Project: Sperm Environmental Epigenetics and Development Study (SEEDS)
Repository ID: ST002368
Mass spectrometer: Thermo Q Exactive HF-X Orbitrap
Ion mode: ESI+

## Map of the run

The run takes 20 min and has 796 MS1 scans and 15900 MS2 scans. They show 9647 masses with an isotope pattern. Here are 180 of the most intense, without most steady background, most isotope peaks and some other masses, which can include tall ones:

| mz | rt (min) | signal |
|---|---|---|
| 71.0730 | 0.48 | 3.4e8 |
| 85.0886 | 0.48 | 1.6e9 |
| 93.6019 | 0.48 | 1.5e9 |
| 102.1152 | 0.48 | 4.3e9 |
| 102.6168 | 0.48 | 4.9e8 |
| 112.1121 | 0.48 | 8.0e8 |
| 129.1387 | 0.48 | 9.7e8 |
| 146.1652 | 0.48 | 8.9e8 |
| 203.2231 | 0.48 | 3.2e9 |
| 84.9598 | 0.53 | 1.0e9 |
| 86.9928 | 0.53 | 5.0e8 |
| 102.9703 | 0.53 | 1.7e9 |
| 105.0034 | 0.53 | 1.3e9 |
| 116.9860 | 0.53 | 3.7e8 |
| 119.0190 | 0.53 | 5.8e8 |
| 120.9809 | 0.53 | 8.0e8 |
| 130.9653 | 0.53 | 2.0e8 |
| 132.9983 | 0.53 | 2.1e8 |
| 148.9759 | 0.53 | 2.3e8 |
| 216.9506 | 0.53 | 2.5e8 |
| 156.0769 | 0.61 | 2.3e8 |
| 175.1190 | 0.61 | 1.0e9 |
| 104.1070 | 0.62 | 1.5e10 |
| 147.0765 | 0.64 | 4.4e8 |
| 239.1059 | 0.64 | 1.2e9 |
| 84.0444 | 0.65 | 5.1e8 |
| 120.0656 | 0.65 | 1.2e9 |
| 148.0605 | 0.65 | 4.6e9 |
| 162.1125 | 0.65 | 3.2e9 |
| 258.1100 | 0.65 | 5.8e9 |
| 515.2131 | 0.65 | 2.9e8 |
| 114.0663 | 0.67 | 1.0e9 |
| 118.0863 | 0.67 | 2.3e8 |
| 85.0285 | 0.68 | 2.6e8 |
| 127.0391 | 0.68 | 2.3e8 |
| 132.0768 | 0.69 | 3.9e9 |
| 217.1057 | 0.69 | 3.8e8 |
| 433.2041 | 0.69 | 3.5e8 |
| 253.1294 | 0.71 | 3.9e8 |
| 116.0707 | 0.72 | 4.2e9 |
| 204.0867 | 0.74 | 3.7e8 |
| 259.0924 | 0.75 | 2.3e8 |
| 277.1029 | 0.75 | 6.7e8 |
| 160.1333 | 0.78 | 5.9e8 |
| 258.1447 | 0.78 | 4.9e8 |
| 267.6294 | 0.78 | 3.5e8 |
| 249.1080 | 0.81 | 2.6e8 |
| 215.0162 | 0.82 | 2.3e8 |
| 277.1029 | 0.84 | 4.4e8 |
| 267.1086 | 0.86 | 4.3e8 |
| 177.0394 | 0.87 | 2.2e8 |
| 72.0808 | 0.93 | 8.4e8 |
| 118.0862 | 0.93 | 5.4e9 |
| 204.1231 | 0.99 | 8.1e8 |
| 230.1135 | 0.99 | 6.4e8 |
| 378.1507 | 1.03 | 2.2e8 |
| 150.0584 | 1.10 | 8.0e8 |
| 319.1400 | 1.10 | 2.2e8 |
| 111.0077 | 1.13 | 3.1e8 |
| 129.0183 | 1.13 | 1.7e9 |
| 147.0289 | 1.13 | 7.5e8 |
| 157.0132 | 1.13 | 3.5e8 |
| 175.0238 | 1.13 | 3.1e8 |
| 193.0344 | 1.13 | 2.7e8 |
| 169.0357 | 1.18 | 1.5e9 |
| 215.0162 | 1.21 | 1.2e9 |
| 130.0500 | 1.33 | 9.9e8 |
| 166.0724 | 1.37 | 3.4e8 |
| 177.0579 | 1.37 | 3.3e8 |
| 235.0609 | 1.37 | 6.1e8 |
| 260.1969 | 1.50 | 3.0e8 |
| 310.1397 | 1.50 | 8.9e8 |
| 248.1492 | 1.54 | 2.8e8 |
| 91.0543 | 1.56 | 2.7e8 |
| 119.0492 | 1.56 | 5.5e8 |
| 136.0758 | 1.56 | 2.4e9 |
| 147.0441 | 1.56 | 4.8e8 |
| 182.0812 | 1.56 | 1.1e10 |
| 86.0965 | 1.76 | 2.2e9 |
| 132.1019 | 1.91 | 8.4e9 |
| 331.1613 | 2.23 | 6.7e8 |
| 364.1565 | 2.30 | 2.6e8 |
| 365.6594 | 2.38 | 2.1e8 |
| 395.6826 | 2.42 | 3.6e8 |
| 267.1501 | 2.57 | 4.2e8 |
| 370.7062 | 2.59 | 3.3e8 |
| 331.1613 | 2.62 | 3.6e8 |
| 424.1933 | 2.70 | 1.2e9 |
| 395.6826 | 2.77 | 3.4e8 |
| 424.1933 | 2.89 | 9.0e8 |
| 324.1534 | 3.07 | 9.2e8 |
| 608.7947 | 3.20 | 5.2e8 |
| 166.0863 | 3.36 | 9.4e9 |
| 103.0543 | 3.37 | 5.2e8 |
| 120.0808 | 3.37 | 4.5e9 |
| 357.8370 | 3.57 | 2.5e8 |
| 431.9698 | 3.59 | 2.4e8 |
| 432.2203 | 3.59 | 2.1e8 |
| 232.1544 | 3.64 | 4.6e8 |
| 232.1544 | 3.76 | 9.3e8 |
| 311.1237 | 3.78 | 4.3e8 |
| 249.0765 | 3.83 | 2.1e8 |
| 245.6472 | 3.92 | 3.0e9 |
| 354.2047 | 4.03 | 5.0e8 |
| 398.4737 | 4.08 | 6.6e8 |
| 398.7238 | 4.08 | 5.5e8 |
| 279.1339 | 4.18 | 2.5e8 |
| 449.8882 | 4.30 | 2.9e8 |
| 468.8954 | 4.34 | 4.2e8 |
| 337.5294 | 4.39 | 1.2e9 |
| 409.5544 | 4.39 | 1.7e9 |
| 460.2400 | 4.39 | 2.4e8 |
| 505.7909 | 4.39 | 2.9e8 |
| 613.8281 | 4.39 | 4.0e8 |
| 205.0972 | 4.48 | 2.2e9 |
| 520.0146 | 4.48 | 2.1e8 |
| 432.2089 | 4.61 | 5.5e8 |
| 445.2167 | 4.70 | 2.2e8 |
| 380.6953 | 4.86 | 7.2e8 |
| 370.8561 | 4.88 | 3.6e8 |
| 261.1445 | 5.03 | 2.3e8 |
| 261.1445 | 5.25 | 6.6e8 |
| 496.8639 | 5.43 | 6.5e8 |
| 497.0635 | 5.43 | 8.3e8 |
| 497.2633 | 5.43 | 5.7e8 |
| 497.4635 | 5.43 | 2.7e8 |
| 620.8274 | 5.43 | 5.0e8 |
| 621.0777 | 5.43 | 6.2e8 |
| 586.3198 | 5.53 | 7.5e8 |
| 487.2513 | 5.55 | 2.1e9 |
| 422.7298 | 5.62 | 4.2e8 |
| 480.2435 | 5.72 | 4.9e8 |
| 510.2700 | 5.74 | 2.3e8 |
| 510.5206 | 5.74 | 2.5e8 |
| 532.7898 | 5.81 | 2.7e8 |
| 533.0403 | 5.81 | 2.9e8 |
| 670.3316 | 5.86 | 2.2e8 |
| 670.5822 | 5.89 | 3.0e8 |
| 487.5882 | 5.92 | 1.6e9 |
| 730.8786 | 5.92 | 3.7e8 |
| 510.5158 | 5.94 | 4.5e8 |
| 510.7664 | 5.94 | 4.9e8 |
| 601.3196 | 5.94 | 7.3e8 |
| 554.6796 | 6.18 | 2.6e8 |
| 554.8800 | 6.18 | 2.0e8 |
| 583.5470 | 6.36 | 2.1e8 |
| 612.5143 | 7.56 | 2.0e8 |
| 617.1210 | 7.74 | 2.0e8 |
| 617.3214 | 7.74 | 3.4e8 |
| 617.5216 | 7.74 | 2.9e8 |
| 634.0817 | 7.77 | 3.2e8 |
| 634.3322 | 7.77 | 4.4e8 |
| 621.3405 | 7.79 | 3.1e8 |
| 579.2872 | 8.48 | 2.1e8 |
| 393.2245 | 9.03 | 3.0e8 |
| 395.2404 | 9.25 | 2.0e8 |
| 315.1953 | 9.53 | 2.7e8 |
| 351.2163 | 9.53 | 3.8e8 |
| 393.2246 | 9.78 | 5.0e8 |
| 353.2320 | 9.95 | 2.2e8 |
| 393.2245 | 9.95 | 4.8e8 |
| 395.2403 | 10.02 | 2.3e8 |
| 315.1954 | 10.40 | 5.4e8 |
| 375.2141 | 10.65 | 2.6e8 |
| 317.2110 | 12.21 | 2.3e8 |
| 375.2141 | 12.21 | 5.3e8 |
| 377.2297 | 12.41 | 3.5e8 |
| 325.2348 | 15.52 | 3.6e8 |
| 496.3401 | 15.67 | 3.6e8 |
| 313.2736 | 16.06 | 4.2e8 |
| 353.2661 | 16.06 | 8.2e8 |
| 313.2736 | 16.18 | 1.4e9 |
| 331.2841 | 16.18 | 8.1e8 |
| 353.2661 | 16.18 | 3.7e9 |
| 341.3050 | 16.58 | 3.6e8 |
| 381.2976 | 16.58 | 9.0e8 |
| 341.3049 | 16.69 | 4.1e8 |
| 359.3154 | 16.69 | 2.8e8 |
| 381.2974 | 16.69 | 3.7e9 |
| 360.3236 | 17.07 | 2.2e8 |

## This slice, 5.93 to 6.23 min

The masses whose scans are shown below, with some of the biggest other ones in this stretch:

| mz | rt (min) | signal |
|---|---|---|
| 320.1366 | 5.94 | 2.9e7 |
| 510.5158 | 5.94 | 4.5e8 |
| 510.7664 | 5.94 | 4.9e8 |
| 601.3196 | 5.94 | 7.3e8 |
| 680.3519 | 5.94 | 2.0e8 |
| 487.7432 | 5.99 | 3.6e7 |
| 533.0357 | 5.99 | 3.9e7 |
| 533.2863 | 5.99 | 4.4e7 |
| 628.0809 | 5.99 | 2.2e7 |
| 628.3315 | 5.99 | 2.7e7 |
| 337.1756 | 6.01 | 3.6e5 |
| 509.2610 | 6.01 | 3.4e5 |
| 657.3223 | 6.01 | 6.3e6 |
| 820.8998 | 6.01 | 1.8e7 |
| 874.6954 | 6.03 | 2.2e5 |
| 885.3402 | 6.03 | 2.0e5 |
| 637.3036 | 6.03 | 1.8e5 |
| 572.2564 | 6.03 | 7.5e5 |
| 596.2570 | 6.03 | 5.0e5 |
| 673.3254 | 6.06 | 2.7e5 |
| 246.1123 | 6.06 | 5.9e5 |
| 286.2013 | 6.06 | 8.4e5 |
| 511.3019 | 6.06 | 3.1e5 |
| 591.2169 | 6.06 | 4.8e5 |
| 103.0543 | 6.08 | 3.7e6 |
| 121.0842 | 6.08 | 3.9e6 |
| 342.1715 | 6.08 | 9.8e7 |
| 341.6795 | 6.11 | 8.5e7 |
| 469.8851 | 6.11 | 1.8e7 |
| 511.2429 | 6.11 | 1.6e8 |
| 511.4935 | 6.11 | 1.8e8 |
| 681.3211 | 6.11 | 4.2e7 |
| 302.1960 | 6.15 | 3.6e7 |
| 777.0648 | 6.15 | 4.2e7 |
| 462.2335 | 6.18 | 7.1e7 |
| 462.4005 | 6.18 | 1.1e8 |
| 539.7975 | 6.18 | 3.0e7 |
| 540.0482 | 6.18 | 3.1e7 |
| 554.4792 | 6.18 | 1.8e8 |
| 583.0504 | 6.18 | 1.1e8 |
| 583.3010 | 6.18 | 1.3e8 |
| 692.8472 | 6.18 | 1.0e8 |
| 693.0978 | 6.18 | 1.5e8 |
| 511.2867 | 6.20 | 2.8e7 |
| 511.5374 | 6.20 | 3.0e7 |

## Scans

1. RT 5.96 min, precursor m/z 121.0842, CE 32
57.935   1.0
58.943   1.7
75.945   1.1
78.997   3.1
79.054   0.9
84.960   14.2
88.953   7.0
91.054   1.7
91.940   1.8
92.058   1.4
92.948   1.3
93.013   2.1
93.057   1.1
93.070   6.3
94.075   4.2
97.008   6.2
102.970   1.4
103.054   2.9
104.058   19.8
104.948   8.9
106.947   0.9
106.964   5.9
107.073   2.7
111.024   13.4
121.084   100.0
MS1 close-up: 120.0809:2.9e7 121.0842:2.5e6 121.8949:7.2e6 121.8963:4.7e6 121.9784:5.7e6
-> Composition C8H10N+; not identified further. What was isolated is the M+1 isotope of that ion.

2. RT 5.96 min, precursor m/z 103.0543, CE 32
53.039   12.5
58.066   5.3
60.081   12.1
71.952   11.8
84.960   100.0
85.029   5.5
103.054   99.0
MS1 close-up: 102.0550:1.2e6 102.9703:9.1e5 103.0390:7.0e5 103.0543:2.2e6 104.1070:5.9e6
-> Composition C8H7+; not identified further. This ion alone may not settle the call. Much of the strong signal is not assigned to this ion.

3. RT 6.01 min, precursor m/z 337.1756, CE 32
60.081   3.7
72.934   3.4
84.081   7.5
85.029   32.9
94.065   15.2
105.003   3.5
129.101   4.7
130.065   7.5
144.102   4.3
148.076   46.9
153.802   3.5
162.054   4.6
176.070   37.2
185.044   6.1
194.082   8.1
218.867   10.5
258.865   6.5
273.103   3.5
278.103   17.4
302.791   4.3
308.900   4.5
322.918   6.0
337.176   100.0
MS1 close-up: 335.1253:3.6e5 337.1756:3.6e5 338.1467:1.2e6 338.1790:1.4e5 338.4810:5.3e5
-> Likely formula C17H24N2O5 ([M+H]+, ion C17H25N2O5+).
Chance of each structure for C17H24N2O5 [M+H]+: C[N+](C)(C)CC(CC(=O)[O-])OC(=O)CCC(=O)Nc1ccccc1 (in silico): 0.22; something else: 0.78
Peak formulas, by exact mass: 60.081: C3H10N+; 84.081: C5H10N+; 85.029: C4H5O2+; 94.065: C6H8N+; 130.065: C9H8N+; 144.102: C7H14NO2+; 148.076: C9H10NO+; 162.054: C9H8NO2+; 176.070: C10H10NO2+; 185.044: C8H9O5+; 194.082: C10H12NO3+; 278.103: C14H16NO5+ (loss of C3H9N); 337.176: C17H25N2O5+ (precursor)

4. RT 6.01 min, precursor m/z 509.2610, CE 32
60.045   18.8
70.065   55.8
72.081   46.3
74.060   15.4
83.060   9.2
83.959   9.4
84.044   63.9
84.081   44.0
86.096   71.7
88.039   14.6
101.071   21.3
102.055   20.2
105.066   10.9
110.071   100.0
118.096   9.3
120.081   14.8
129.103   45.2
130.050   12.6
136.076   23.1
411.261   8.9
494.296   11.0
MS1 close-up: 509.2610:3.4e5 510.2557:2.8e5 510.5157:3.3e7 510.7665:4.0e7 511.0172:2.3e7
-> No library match. Ranked ion formulas (unconfirmed): C24H37N4O8+ 0.17. Low-mass fragments fit 136.076 C8H10NO+, 130.050 C5H8NO3+, 129.103 C6H13N2O+, 120.081 C8H10N+, 110.071 C5H8N3+, 105.066 C3H9N2O2+, 102.055 C4H8NO2+, 101.071 C4H9N2O+, 88.039 C3H6NO2+, 86.096 C5H12N+, 84.081 C5H10N+, 84.044 C4H6NO+, 74.060 C3H8NO+, 72.081 C4H10N+, 70.065 C4H8N+, 60.045 C2H6NO+. Possible markers: 136.076 (tyrosine immonium), 110.071 (histidine immonium), 86.096 (leucine or isoleucine immonium). The spectrum may be mixed.

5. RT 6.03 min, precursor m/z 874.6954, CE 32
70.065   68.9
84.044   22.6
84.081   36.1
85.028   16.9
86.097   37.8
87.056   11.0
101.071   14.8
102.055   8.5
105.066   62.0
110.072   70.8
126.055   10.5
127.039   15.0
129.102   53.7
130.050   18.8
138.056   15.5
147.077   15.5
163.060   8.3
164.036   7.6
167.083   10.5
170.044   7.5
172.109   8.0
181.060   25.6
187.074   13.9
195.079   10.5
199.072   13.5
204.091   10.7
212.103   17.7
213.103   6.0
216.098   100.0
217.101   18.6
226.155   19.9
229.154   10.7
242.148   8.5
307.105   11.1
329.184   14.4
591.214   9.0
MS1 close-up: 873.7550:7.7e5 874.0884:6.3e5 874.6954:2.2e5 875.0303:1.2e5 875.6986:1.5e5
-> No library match. No formula scored well. Low-mass fragments fit 163.060 C6H11O5+, 138.056 C7H8NO2+, 130.050 C5H8NO3+, 129.102 C6H13N2O+, 127.039 C6H7O3+, 126.055 C6H8NO2+, 110.072 C5H8N3+, 105.066 C3H9N2O2+, 102.055 C4H8NO2+, 101.071 C4H9N2O+, 87.056 C3H7N2O+, 86.097 C5H12N+, 85.028 C4H5O2+, 84.081 C5H10N+, 84.044 C4H6NO+, 70.065 C4H8N+. Possible markers: 110.072 (histidine immonium), 86.097 (leucine or isoleucine immonium), 84.081 (lysine or pipecolate immonium). The spectrum may be mixed.

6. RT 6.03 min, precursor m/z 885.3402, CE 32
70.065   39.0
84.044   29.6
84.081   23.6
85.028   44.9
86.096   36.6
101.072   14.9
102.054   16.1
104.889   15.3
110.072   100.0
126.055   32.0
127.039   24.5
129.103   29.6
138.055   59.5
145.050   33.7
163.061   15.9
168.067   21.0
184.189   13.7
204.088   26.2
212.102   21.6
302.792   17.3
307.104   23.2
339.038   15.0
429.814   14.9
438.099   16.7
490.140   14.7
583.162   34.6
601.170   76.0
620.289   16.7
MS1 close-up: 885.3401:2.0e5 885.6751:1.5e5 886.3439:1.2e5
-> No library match. No formula scored well. Low-mass fragments fit 145.050 C6H9O4+, 138.055 C7H8NO2+, 129.103 C6H13N2O+, 127.039 C6H7O3+, 126.055 C6H8NO2+, 110.072 C5H8N3+, 86.096 C5H12N+, 85.028 C4H5O2+, 84.081 C5H10N+, 84.044 C4H6NO+, 70.065 C4H8N+. Possible markers: 110.072 (histidine immonium), 86.096 (leucine or isoleucine immonium), 84.081 (lysine or pipecolate immonium).

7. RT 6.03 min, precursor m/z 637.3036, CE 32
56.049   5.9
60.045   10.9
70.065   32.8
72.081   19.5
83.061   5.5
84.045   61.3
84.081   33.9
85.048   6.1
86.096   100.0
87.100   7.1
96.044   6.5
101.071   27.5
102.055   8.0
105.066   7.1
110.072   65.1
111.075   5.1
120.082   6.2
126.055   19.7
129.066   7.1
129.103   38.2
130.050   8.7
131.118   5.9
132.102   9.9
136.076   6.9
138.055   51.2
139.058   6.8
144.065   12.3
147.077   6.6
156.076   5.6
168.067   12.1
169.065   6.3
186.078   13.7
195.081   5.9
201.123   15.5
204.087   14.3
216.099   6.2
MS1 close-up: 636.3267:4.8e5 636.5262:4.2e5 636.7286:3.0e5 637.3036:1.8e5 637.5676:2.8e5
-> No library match. No formula scored well. Low-mass fragments fit 156.076 C6H10N3O2+, 147.077 C5H11N2O3+, 144.065 C6H10NO3+, 138.055 C7H8NO2+, 136.076 C8H10NO+, 132.102 C6H14NO2+, 130.050 C5H8NO3+, 129.103 C6H13N2O+, 129.066 C5H9N2O2+, 126.055 C6H8NO2+, 110.072 C5H8N3+, 105.066 C3H9N2O2+, 102.055 C4H8NO2+, 101.071 C4H9N2O+, 96.044 C5H6NO+, 86.096 C5H12N+, 84.081 C5H10N+, 84.045 C4H6NO+, 72.081 C4H10N+, 70.065 C4H8N+, 60.045 C2H6NO+, 56.049 C3H6N+. Possible markers: 110.072 (histidine immonium), 86.096 (leucine or isoleucine immonium), 84.081 (lysine or pipecolate immonium). The spectrum may be mixed.

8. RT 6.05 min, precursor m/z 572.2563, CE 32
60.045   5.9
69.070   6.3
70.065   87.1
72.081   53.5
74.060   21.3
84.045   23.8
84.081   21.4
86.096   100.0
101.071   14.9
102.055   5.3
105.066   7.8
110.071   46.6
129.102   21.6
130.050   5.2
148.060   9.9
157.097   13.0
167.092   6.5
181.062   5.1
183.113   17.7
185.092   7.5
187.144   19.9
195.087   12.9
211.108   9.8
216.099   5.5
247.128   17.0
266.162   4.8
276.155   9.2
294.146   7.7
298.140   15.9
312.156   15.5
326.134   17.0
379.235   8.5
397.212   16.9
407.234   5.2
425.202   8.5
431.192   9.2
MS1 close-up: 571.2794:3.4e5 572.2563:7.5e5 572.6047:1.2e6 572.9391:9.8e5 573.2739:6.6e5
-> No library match. Ranked ion formulas (unconfirmed): C24H38N5O11+ 0.54. If right, neutral C24H37N5O11, [M+H]+. If C24H38N5O11+: fragments: 397.212 C23H29N2O4+, 379.235 C19H31N4O4+, 326.134 C14H20N3O6+, 312.156 C14H22N3O5+, 298.140 C13H20N3O5+, 294.146 C14H20N3O4+, 276.155 C11H22N3O5+, 266.162 C12H20N5O2+, 247.128 C10H19N2O5+, 211.108 C10H15N2O3+, 195.087 C7H15O6+, 187.144 C9H19N2O2+, 185.092 C8H13N2O3+, 183.113 C9H15N2O2+, 181.062 C8H9N2O3+, 167.092 C6H15O5+, 157.097 C7H13N2O2+, 148.060 C5H10NO4+, 130.050 C5H8NO3+, 129.102 C6H13N2O+, 110.071 C5H8N3+, 105.066 C3H9N2O2+, 102.055 C4H8NO2+, 101.071 C4H9N2O+, 86.096 C5H12N+, 84.081 C5H10N+, 84.045 C4H6NO+, 74.060 C3H8NO+, 72.081 C4H10N+, 70.065 C4H8N+, 69.070 C5H9+, 60.045 C2H6NO+. The spectrum may be mixed.

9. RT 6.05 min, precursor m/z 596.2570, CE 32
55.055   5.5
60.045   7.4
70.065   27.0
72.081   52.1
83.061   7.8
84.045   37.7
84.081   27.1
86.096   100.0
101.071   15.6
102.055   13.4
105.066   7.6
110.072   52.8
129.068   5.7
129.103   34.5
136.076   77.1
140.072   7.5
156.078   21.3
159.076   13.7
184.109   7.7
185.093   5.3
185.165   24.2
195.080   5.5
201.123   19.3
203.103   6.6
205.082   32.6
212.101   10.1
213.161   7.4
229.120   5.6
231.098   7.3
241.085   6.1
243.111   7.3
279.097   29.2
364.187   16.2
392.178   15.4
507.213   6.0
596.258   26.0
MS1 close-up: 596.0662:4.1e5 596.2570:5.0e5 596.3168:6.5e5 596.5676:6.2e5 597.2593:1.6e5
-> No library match. No formula scored well. Low-mass fragments fit 159.076 C6H11N2O3+, 136.076 C8H10NO+, 129.103 C6H13N2O+, 110.072 C5H8N3+, 105.066 C3H9N2O2+, 102.055 C4H8NO2+, 101.071 C4H9N2O+, 86.096 C5H12N+, 84.081 C5H10N+, 84.045 C4H6NO+, 83.061 C4H7N2+, 72.081 C4H10N+, 70.065 C4H8N+, 60.045 C2H6NO+. Possible markers: 136.076 (tyrosine immonium), 110.072 (histidine immonium), 86.096 (leucine or isoleucine immonium). The spectrum may be mixed.

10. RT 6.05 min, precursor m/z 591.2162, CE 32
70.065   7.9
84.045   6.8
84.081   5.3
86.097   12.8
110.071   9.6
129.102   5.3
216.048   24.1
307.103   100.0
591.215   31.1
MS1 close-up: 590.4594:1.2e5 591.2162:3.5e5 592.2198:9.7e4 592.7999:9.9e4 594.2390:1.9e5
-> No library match. No formula scored well. Low-mass fragments fit 129.102 C6H13N2O+, 110.071 C5H8N3+, 86.097 C5H12N+, 84.081 C5H10N+, 84.045 C4H6NO+, 70.065 C4H8N+.

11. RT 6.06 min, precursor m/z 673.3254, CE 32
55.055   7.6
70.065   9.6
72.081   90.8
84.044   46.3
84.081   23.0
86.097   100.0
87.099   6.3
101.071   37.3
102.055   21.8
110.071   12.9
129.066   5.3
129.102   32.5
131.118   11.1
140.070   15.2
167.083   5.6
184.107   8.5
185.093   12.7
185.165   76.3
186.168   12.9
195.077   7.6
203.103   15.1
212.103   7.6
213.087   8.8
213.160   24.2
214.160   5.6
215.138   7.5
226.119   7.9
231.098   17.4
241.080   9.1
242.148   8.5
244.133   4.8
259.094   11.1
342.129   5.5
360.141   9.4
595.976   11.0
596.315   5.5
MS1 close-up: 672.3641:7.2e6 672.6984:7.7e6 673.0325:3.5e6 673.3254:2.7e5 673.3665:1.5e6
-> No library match. Ranked ion formulas (unconfirmed): C25H49N6O15+ 0.44. Low-mass fragments fit 131.118 C6H15N2O+, 129.102 C6H13N2O+, 129.066 C5H9N2O2+, 110.071 C5H8N3+, 102.055 C4H8NO2+, 101.071 C4H9N2O+, 86.097 C5H12N+, 84.081 C5H10N+, 84.044 C4H6NO+, 72.081 C4H10N+, 70.065 C4H8N+, 55.055 C4H7+. Possible markers: 86.097 (leucine or isoleucine immonium), 84.081 (lysine or pipecolate immonium), 84.044 (glutamate or glutamine fragment). The spectrum may be mixed.

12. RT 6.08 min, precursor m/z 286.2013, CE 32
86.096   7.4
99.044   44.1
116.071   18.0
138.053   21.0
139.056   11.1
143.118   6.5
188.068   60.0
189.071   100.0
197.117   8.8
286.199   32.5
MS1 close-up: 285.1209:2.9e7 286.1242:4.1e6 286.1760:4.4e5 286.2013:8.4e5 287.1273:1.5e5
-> Ion formula probably C15H28NO4+. This scan alone may not settle the call. The spectrum may be mixed.

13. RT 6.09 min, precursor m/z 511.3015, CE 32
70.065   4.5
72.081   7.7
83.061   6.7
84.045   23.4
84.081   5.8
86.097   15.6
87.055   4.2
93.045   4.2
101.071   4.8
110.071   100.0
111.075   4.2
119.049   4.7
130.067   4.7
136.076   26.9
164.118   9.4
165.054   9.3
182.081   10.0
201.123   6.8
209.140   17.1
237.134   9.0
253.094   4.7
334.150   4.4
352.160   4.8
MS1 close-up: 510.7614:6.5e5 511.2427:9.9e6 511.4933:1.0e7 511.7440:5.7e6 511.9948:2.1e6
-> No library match. No formula scored well. Low-mass fragments fit 164.118 C9H14N3+, 136.076 C8H10NO+, 110.071 C5H8N3+, 86.097 C5H12N+, 84.081 C5H10N+, 84.045 C4H6NO+, 83.061 C4H7N2+, 72.081 C4H10N+. Possible markers: 136.076 (tyrosine immonium), 110.071 (histidine immonium), 86.097 (leucine or isoleucine immonium). The spectrum may be mixed.

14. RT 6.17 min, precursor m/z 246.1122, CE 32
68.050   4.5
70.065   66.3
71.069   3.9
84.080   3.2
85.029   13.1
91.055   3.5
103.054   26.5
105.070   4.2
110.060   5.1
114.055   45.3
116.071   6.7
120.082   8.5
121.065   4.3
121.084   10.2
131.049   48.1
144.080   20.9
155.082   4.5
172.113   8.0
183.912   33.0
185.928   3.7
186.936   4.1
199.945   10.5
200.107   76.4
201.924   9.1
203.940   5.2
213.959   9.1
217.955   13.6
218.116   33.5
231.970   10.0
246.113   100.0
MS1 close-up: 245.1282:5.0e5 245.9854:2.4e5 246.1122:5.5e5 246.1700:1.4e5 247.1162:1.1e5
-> Ion formula probably C14H16NO3+. Class: Carboxylic acids and derivatives.
Peak formulas, by exact mass: 68.050: C4H6N+; 70.065: C4H8N+; 84.080: C5H10N+; 85.029: C4H5O2+; 91.055: C7H7+; 103.054: C8H7+; 105.070: C8H9+; 110.060: C6H8NO+; 114.055: C5H8NO2+; 116.071: C5H10NO2+; 120.082: C8H10N+; 121.065: C8H9O+; 131.049: C9H7O+; 144.080: C10H10N+; 172.113: C12H14N+ (loss of C2H2O3); 200.107: C13H14NO+ (loss of CH2O2); 246.113: C14H16NO3+ (precursor)

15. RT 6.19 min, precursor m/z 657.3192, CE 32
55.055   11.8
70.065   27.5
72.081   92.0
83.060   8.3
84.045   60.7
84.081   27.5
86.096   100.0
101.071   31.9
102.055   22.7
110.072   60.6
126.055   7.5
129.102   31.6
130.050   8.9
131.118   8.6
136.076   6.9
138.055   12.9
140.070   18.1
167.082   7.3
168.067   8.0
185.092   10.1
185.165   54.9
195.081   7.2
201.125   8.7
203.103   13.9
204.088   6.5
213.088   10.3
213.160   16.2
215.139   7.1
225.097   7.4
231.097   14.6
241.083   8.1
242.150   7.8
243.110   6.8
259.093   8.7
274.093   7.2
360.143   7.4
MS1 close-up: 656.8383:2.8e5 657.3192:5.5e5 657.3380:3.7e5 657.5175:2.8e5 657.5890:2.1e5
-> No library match. No formula scored well. Low-mass fragments fit 167.082 C8H11N2O2+, 138.055 C7H8NO2+, 136.076 C8H10NO+, 131.118 C6H15N2O+, 130.050 C5H8NO3+, 129.102 C6H13N2O+, 126.055 C6H8NO2+, 110.072 C5H8N3+, 102.055 C4H8NO2+, 101.071 C4H9N2O+, 86.096 C5H12N+, 84.081 C5H10N+, 84.045 C4H6NO+, 83.060 C4H7N2+, 72.081 C4H10N+, 70.065 C4H8N+, 55.055 C4H7+. Possible markers: 110.072 (histidine immonium), 86.096 (leucine or isoleucine immonium), 84.081 (lysine or pipecolate immonium). The spectrum may be mixed.

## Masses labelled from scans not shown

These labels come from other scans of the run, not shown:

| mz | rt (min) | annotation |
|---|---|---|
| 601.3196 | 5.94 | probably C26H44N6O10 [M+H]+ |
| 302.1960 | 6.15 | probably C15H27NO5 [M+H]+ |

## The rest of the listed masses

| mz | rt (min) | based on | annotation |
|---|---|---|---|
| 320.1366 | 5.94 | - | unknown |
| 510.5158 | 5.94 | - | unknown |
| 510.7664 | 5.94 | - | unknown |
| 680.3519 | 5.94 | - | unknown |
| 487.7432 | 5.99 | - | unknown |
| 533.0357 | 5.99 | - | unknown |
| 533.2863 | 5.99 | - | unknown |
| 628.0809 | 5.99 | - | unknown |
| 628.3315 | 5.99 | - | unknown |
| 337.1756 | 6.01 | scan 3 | probably C17H24N2O5 [M+H]+ |
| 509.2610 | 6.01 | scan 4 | unknown |
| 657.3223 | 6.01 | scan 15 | unknown |
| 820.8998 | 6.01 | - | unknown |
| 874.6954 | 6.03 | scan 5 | unknown |
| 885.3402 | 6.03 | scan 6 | unknown |
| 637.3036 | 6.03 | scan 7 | unknown |
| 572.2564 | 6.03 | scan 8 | unknown |
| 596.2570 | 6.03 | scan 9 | unknown |
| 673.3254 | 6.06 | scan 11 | unknown |
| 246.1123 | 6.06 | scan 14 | tentatively C14H16NO3+ |
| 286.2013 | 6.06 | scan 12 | tentatively C15H28NO4+ (the spectrum may be mixed) |
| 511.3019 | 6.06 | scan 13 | unknown |
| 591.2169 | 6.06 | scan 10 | unknown |
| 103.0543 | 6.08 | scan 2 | probably C8H7+ (the spectrum may be mixed) |
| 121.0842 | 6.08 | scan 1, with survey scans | probably an isotope peak of 120.0809 |
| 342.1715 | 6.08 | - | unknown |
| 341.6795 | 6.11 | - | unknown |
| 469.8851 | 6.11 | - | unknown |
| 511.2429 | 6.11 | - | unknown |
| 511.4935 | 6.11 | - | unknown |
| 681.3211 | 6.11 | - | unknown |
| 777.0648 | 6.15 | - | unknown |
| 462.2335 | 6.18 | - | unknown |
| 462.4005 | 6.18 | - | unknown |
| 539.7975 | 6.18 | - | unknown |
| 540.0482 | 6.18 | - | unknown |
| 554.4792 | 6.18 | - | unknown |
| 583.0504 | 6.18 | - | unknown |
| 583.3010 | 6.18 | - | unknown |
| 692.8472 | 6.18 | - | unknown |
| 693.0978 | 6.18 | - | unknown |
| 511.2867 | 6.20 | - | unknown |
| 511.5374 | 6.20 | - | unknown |